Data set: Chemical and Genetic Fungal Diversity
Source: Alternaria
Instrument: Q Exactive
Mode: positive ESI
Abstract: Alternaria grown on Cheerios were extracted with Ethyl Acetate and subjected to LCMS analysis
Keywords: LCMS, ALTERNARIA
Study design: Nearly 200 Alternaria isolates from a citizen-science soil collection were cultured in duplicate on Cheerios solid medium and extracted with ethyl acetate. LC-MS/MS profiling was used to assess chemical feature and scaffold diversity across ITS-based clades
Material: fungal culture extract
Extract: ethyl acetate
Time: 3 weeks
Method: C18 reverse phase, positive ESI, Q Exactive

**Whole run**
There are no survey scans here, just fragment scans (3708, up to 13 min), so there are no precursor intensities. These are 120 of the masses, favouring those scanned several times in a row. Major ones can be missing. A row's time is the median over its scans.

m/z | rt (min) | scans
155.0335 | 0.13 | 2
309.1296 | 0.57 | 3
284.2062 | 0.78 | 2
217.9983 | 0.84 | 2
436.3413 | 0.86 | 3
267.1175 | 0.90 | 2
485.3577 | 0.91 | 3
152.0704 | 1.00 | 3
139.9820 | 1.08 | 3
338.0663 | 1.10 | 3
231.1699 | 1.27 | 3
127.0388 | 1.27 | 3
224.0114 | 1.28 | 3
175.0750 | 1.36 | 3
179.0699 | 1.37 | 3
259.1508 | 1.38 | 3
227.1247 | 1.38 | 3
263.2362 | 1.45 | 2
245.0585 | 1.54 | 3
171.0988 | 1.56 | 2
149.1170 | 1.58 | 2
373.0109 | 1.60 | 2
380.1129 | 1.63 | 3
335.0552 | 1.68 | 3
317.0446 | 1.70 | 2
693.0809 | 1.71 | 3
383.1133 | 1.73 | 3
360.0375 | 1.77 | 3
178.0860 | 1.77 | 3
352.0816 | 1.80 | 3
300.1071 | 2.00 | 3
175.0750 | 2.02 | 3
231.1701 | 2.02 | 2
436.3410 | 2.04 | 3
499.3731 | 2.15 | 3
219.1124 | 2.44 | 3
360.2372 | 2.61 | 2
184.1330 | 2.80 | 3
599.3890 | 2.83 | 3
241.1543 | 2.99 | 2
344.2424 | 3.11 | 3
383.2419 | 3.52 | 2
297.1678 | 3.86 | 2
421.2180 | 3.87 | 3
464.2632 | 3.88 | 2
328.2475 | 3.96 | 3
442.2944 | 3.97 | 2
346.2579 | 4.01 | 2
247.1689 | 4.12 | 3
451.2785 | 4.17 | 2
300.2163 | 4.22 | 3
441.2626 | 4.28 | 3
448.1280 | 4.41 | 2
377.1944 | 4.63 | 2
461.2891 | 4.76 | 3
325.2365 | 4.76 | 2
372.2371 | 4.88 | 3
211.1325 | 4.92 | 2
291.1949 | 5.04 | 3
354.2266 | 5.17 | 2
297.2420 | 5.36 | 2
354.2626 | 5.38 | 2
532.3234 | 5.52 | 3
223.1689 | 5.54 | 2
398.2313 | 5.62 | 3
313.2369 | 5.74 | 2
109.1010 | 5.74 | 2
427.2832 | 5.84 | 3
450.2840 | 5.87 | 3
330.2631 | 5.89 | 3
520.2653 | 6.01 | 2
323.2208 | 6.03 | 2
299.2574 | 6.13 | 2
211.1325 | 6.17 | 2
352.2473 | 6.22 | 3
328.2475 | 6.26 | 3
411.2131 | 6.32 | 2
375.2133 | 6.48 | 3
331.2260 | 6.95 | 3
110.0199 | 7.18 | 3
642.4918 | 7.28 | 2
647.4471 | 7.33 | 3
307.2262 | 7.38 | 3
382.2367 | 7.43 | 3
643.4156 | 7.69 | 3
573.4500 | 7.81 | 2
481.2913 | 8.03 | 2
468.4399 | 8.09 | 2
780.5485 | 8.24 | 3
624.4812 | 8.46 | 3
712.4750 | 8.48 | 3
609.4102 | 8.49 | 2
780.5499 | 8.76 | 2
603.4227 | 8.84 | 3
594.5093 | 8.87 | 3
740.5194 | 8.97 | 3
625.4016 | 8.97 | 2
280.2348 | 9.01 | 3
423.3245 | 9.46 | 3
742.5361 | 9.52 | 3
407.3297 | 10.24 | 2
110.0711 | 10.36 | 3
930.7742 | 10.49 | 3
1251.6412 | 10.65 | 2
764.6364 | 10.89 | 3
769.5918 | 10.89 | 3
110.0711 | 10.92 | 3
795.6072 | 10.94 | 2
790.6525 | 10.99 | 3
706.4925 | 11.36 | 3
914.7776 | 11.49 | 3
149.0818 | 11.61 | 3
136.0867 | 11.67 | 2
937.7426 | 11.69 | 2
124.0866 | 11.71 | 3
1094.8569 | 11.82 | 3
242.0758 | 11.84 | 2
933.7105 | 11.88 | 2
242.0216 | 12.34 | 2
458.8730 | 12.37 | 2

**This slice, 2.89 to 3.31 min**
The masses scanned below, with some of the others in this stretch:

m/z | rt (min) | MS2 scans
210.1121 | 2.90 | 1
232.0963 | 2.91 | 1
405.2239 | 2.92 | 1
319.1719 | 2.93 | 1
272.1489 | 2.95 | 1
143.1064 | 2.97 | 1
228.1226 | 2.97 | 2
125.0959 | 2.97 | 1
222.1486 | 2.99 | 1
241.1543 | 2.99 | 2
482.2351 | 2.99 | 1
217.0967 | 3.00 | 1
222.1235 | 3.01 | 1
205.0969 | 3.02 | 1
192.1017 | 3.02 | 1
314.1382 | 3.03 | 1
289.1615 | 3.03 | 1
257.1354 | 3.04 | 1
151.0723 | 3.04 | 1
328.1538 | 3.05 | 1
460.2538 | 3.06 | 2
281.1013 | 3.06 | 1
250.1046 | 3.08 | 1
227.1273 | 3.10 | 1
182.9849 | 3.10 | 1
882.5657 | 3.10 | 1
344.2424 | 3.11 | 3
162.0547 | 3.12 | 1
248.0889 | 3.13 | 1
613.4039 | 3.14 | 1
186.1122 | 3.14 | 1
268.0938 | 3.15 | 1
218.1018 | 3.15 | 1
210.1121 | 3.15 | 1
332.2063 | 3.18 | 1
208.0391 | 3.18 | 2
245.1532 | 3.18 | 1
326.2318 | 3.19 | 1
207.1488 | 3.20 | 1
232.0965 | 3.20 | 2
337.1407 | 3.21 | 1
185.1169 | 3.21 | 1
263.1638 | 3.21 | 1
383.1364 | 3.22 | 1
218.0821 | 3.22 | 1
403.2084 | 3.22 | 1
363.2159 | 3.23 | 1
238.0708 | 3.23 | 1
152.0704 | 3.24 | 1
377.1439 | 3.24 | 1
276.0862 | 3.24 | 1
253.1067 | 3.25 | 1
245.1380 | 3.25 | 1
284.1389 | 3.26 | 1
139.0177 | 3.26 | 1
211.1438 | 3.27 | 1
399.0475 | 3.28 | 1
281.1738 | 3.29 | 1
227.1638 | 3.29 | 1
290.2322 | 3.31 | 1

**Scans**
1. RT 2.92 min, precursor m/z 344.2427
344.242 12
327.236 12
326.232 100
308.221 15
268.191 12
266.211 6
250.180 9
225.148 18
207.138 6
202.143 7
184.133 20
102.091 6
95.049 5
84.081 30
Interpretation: C18H34NO5+; most likely C18H33NO5 as [M+H]+. No structure assigned.
Peak formulas, by exact mass: 344.242 C18H34NO5+ precursor | 326.232 C18H32NO4+ loss of H2O | 308.221 C18H30NO3+ loss of 2 H2O | 268.191 C15H26NO3+ loss of C3H8O2 | 266.211 C16H28NO2+ loss of C2H6O3 | 250.180 C15H24NO2+ | 225.148 C13H21O3+ loss of C5H13NO2 | 202.143 C10H20NO3+ loss of C8H14O2 | 184.133 C10H18NO2+ loss of C8H16O3 | 102.091 C5H12NO+ | 95.049 C6H7O+ | 84.081 C5H10N+

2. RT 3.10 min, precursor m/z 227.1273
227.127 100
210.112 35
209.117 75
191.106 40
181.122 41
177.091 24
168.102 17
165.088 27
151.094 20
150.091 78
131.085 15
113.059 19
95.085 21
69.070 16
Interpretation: C12H19O4+; most likely C12H18O4 as [M+H]+. No structure assigned.
Peak formulas, by exact mass: 227.127 C12H19O4+ precursor | 209.117 C12H17O3+ loss of H2O | 191.106 C12H15O2+ loss of 2 H2O | 181.122 C11H17O2+ loss of CH2O2 | 177.091 C11H13O2+ | 131.085 C10H11+ | 113.059 C6H9O2+ loss of C6H10O2 | 95.085 C7H11+ loss of C5H8O4 | 69.070 C5H9+ loss of C7H10O4

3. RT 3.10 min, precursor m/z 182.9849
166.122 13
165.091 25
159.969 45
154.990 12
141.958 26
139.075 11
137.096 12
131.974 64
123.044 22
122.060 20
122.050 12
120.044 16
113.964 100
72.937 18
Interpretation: Probably not a sample metabolite as such: iron adduct ion, FeC5H7N2O2+. A better scan would help confirm this.

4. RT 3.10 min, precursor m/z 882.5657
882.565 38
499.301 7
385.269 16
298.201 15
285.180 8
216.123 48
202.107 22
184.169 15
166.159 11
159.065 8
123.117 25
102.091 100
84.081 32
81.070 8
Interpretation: Small ions: 166.159 C11H20N+, 159.065 C7H11O4+, 123.117 C9H15+, 102.091 C5H12NO+, 84.081 C5H10N+, 81.070 C6H9+.

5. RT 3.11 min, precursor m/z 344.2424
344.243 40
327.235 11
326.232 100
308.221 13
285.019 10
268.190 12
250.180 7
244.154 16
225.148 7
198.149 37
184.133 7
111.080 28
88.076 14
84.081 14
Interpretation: C18H34NO5+; most likely C18H33NO5 as [M+H]+. No structure assigned.
Peak formulas, by exact mass: 344.243 C18H34NO5+ precursor | 326.232 C18H32NO4+ loss of H2O | 308.221 C18H30NO3+ loss of 2 H2O | 268.190 C15H26NO3+ loss of C3H8O2 | 250.180 C15H24NO2+ | 244.154 C12H22NO4+ loss of C6H12O | 225.148 C13H21O3+ loss of C5H13NO2 | 198.149 C11H20NO2+ loss of C7H14O3 | 184.133 C10H18NO2+ loss of C8H16O3 | 111.080 C7H11O+ | 88.076 C4H10NO+ | 84.081 C5H10N+

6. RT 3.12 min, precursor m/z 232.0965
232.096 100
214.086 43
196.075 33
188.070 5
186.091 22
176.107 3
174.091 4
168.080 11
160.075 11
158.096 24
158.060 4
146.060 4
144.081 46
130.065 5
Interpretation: Composition C13H14NO3+; not identified further.
Peak formulas, by exact mass: 232.096 C13H14NO3+ precursor | 214.086 C13H12NO2+ loss of H2O | 196.075 C13H10NO+ loss of 2 H2O | 188.070 C11H10NO2+ loss of C2H4O | 186.091 C12H12NO+ loss of CH2O2 | 176.107 C11H14NO+ loss of C2O2 | 174.091 C11H12NO+ loss of C2H2O2 | 168.080 C12H10N+ loss of CH2O2 + H2O | 160.075 C10H10NO+ loss of C3H4O2 | 158.096 C11H12N+ loss of C2H2O3 | 158.060 C10H8NO+ loss of C3H6O2 | 146.060 C9H8NO+ loss of C4H6O2 | 144.081 C10H10N+ loss of C3H4O3 | 130.065 C9H8N+ loss of C4H6O3

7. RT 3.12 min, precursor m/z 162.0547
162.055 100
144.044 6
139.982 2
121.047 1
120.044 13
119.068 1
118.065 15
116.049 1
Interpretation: Composition C9H8NO2+; not identified further. Class: Indoles and derivatives.
Peak formulas, by exact mass: 162.055 C9H8NO2+ precursor | 144.044 C9H6NO+ loss of H2O | 120.044 C7H6NO+ loss of C2H2O | 118.065 C8H8N+ loss of CO2

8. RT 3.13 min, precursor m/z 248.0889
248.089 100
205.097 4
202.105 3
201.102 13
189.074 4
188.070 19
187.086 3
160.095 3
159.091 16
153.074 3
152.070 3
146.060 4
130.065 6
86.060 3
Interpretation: Best ion formula, uncertain: C11H15NNaO4+. A better scan would help confirm this.

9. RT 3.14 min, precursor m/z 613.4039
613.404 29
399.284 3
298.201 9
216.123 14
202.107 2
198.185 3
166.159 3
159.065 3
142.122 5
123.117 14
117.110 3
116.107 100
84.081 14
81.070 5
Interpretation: Best ion formula, uncertain: C32H57N2O9+.
Peak formulas, by exact mass: 613.404 C32H57N2O9+ precursor | 298.201 C16H28NO4+ | 216.123 C10H18NO4+ | 142.122 C8H16NO+ | 123.117 C9H15+ | 116.107 C6H14NO+ | 84.081 C5H10N+ | 81.070 C6H9+

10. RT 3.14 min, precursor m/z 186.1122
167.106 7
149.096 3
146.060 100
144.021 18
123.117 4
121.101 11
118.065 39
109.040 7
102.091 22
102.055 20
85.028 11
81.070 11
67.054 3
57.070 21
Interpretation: Best ion formula, uncertain: C9H16NO3+.

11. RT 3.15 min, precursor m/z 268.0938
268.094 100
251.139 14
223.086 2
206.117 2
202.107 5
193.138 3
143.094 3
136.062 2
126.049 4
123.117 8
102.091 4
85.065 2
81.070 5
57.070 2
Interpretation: Small ions: 136.062 C5H6N5+, 102.091 C5H12NO+, 85.065 C5H9O+, 81.070 C6H9+, 57.070 C4H9+.

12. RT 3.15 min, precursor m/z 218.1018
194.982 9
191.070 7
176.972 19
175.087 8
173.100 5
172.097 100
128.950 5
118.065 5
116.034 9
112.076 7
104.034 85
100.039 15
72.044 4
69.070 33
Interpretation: C9H16NO5+; most likely C9H15NO5 as [M+H]+. No structure assigned.
Peak formulas, by exact mass: 172.097 C8H14NO3+ loss of CH2O2 | 118.065 C8H8N+ | 116.034 C4H6NO3+ loss of C5H10O2 | 112.076 C6H10NO+ loss of C3H6O4 | 104.034 C3H6NO3+ loss of C6H10O2 | 100.039 C4H6NO2+ loss of C5H10O3 | 69.070 C5H9+ loss of C4H7NO5

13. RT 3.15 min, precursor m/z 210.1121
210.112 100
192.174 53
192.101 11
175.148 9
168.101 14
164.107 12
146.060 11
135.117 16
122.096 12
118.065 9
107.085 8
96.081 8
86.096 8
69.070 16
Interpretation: Composition C11H16NO3+; not identified further.
Peak formulas, by exact mass: 210.112 C11H16NO3+ precursor | 192.101 C11H14NO2+ loss of H2O | 168.101 C9H14NO2+ loss of C2H2O | 164.107 C10H14NO+ loss of CH2O2 | 146.060 C9H8NO+ | 135.117 C10H15+ loss of CHNO3 | 122.096 C8H12N+ loss of C3H4O3 | 118.065 C8H8N+ loss of C3H8O3 | 107.085 C8H11+ loss of C3H5NO3 | 96.081 C6H10N+ loss of C5H6O3 | 86.096 C5H12N+ loss of C6H4O3 | 69.070 C5H9+ loss of C6H7NO3

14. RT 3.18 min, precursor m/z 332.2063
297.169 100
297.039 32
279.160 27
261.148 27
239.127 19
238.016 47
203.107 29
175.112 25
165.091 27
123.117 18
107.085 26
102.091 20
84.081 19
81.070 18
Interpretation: Best ion formula, uncertain: C16H30NO6+.
Peak formulas, by exact mass: 297.169 C16H25O5+ loss of H2O + NH3 | 261.148 C16H21O3+ | 239.127 C13H19O4+ | 203.107 C13H15O2+ | 175.112 C12H15O+ | 165.091 C10H13O2+ | 123.117 C9H15+ | 107.085 C8H11+ | 102.091 C5H12NO+ | 84.081 C5H10N+ | 81.070 C6H9+

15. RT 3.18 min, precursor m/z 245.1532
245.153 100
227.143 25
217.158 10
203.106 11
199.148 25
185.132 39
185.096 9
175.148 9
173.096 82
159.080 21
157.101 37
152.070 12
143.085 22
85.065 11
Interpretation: Composition C16H21O2+; not identified further.
Peak formulas, by exact mass: 245.153 C16H21O2+ precursor | 227.143 C16H19O+ loss of H2O | 217.158 C15H21O+ loss of CO | 203.106 C13H15O2+ loss of C3H6 | 199.148 C15H19+ loss of CH2O2 | 185.132 C14H17+ loss of C2H4O2 | 185.096 C13H13O+ loss of C3H8O | 175.148 C13H19+ loss of C3H2O2 | 173.096 C12H13O+ loss of C4H8O | 159.080 C11H11O+ loss of C5H10O | 157.101 C12H13+ loss of C4H8O2 | 143.085 C11H11+ loss of C5H10O2 | 85.065 C5H9O+ loss of C11H12O

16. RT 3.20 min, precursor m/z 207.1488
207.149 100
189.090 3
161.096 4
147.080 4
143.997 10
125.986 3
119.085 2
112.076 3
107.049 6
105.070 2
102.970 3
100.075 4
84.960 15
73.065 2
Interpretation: Best ion formula, uncertain: C12H19N2O+. Another ion of the same compound would help confirm this.

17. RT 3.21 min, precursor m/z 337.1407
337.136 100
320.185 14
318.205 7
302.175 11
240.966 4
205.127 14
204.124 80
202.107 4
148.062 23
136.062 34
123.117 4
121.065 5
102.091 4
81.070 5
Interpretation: Small ions: 148.062 C6H6N5+, 136.062 C5H6N5+, 123.117 C9H15+, 121.065 C8H9O+, 102.091 C5H12NO+, 81.070 C6H9+.

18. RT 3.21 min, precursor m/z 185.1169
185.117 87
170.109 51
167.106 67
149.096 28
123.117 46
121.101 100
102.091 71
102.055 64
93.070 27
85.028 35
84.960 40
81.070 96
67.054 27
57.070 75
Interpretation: C10H17O3+; most likely C10H16O3 as [M+H]+. No structure assigned.
Peak formulas, by exact mass: 185.117 C10H17O3+ precursor | 167.106 C10H15O2+ loss of H2O | 149.096 C10H13O+ loss of 2 H2O | 123.117 C9H15+ loss of CH2O3 | 93.070 C7H9+ loss of C3H8O3 | 85.028 C4H5O2+ loss of C6H12O | 81.070 C6H9+ loss of C4H8O3 | 67.054 C5H7+ loss of C5H10O3 | 57.070 C4H9+ loss of C6H8O3

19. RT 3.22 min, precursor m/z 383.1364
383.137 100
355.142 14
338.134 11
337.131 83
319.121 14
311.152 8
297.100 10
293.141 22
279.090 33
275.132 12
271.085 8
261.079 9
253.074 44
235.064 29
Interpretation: Losses from the precursor: CO to 355.142, CH2O2 to 337.131, CH2O2 + H2O to 319.121.

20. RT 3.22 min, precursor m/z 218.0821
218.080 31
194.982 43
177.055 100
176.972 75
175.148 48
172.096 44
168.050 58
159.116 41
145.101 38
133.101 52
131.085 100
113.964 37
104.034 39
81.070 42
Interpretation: Small ions: 131.085 C10H11+, 81.070 C6H9+.

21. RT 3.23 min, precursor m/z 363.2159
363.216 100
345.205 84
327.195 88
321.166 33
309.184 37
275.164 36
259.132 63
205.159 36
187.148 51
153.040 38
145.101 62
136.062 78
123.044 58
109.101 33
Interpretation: Losses from the precursor: H2O to 345.205, 2 H2O to 327.195, 3 H2O to 309.184. Small ions: 145.101 C11H13+, 136.062 C5H6N5+, 123.044 C7H7O2+, 109.101 C8H13+.

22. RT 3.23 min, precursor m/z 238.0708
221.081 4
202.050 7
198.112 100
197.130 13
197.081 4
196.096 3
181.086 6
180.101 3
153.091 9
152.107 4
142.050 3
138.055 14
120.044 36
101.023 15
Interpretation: C11H12NO5+; most likely C11H11NO5 as [M+H]+. No structure assigned. Much of the strong signal is not assigned to this ion.

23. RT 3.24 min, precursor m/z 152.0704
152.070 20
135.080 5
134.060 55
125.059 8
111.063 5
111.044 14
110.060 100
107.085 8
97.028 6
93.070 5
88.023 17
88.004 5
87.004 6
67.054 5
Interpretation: Composition C8H10NO2+; not identified further.
Peak formulas, by exact mass: 152.070 C8H10NO2+ precursor | 134.060 C8H8NO+ loss of H2O | 125.059 C7H9O2+ loss of HCN | 111.044 C6H7O2+ loss of C2H3N | 110.060 C6H8NO+ loss of C2H2O | 97.028 C5H5O2+ loss of C3H5N | 93.070 C7H9+ loss of CHNO2 | 67.054 C5H7+ loss of C3H3NO2

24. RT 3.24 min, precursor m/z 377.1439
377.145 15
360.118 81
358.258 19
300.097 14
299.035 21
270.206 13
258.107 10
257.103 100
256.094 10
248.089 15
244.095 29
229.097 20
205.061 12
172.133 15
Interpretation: Formula candidates: C17H21N4O6+, score 0.45. Losses from the precursor: NH3 to 360.118. Small ions: 172.133 C9H18NO2+.

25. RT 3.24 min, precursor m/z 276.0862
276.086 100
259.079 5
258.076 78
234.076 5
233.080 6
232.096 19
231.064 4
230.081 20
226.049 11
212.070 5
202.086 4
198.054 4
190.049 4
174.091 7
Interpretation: Composition C14H14NO5+; not identified further.
Peak formulas, by exact mass: 276.086 C14H14NO5+ precursor | 258.076 C14H12NO4+ loss of H2O | 234.076 C12H12NO4+ loss of C2H2O | 233.080 C13H13O4+ loss of HNCO | 232.096 C13H14NO3+ loss of CO2 | 231.064 C13H11O4+ loss of CH3NO | 230.081 C13H12NO3+ loss of CH2O2 | 226.049 C13H8NO3+ | 212.070 C13H10NO2+ loss of CH2O2 + H2O | 202.086 C12H12NO2+ loss of C2H2O3 | 198.054 C12H8NO2+ loss of C2H6O3 | 190.049 C10H8NO3+ loss of C4H6O2 | 174.091 C11H12NO+ loss of C3H2O4

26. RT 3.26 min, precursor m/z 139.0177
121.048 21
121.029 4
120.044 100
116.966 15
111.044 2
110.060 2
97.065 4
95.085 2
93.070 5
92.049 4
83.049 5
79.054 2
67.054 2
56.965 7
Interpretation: Not annotated.

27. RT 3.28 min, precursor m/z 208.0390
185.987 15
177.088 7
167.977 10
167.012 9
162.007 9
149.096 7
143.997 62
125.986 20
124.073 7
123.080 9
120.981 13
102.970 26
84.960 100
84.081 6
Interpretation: Probably not a sample metabolite as such: calcium adduct ion, CaC7H10N3O2+.

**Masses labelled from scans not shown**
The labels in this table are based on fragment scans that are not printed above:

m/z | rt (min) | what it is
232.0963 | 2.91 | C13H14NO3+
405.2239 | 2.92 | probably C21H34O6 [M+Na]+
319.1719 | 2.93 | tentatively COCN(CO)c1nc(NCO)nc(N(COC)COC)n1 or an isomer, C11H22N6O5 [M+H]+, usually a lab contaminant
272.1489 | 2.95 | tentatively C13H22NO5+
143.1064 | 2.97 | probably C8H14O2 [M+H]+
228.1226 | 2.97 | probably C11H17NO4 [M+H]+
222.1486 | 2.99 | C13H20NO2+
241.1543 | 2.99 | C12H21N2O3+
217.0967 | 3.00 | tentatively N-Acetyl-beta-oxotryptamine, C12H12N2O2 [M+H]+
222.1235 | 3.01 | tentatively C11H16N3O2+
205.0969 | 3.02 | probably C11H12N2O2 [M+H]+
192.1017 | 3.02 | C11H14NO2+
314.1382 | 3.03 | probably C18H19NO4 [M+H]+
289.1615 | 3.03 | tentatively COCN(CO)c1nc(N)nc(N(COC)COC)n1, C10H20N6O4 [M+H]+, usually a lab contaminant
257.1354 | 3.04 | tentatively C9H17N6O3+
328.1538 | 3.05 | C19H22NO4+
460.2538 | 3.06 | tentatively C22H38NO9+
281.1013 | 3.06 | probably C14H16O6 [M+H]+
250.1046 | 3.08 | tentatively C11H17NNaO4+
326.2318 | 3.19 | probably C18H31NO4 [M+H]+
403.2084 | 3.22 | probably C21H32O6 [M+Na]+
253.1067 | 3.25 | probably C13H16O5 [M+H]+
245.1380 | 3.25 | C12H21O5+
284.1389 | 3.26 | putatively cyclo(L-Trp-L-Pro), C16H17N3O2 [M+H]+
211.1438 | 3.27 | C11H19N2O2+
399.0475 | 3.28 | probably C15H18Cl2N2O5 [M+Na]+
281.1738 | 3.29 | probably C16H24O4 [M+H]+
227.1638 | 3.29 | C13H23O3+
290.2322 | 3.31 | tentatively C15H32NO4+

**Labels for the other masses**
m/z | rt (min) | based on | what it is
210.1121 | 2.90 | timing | probably [M+H-H2O]+ of the molecule that gives 228.1226 (C11H17NO4)
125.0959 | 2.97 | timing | probably [M+H-H2O]+ of the molecule that gives 143.1064 (C8H14O2)
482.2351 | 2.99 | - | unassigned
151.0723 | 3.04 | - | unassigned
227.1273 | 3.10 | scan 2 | probably C12H18O4 [M+H]+
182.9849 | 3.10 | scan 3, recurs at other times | probably an iron adduct ion (perhaps background, or a peak's tail)
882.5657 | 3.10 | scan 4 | unassigned
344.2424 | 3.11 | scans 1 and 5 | probably C18H33NO5 [M+H]+
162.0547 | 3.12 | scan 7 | C9H8NO2+
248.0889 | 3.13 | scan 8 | tentatively C11H15NNaO4+
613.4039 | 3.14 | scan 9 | tentatively C32H57N2O9+
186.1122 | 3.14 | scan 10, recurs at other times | tentatively C9H16NO3+ (perhaps background, or a peak's tail)
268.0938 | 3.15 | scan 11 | unassigned
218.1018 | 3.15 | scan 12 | probably C9H15NO5 [M+H]+
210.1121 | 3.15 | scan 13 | C11H16NO3+
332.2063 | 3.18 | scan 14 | tentatively C16H30NO6+
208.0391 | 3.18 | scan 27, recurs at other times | probably a calcium adduct ion (perhaps background, or a peak's tail)
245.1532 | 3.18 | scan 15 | C16H21O2+
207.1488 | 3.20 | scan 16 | tentatively C12H19N2O+
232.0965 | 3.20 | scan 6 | C13H14NO3+
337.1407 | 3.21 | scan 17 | unassigned
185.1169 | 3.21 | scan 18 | probably C10H16O3 [M+H]+
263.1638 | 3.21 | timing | probably [M+H-H2O]+ of the molecule that gives 281.1738 (C16H24O4)
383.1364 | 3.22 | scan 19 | unassigned
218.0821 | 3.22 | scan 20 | unassigned
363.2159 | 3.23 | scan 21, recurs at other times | unassigned (perhaps background, or a peak's tail)
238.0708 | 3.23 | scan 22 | probably C11H11NO5 [M+H]+ (the spectrum may be mixed)
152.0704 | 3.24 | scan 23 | C8H10NO2+
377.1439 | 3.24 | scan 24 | unassigned
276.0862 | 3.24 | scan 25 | C14H14NO5+
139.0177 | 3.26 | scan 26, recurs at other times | unassigned (perhaps background, or a peak's tail)

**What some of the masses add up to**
- At 2.97 min, 2 masses probably come from one molecule, C8H14O2: 143.1064 [M+H]+ and 125.0959 [M+H-H2O]+.
- At 2.97 min, 2 masses probably come from one molecule, C11H17NO4: 228.1226 [M+H]+ and 210.1121 [M+H-H2O]+.
- At 3.29 min, 2 masses probably come from one molecule, C16H24O4: 281.1738 [M+H]+ and 263.1638 [M+H-H2O]+.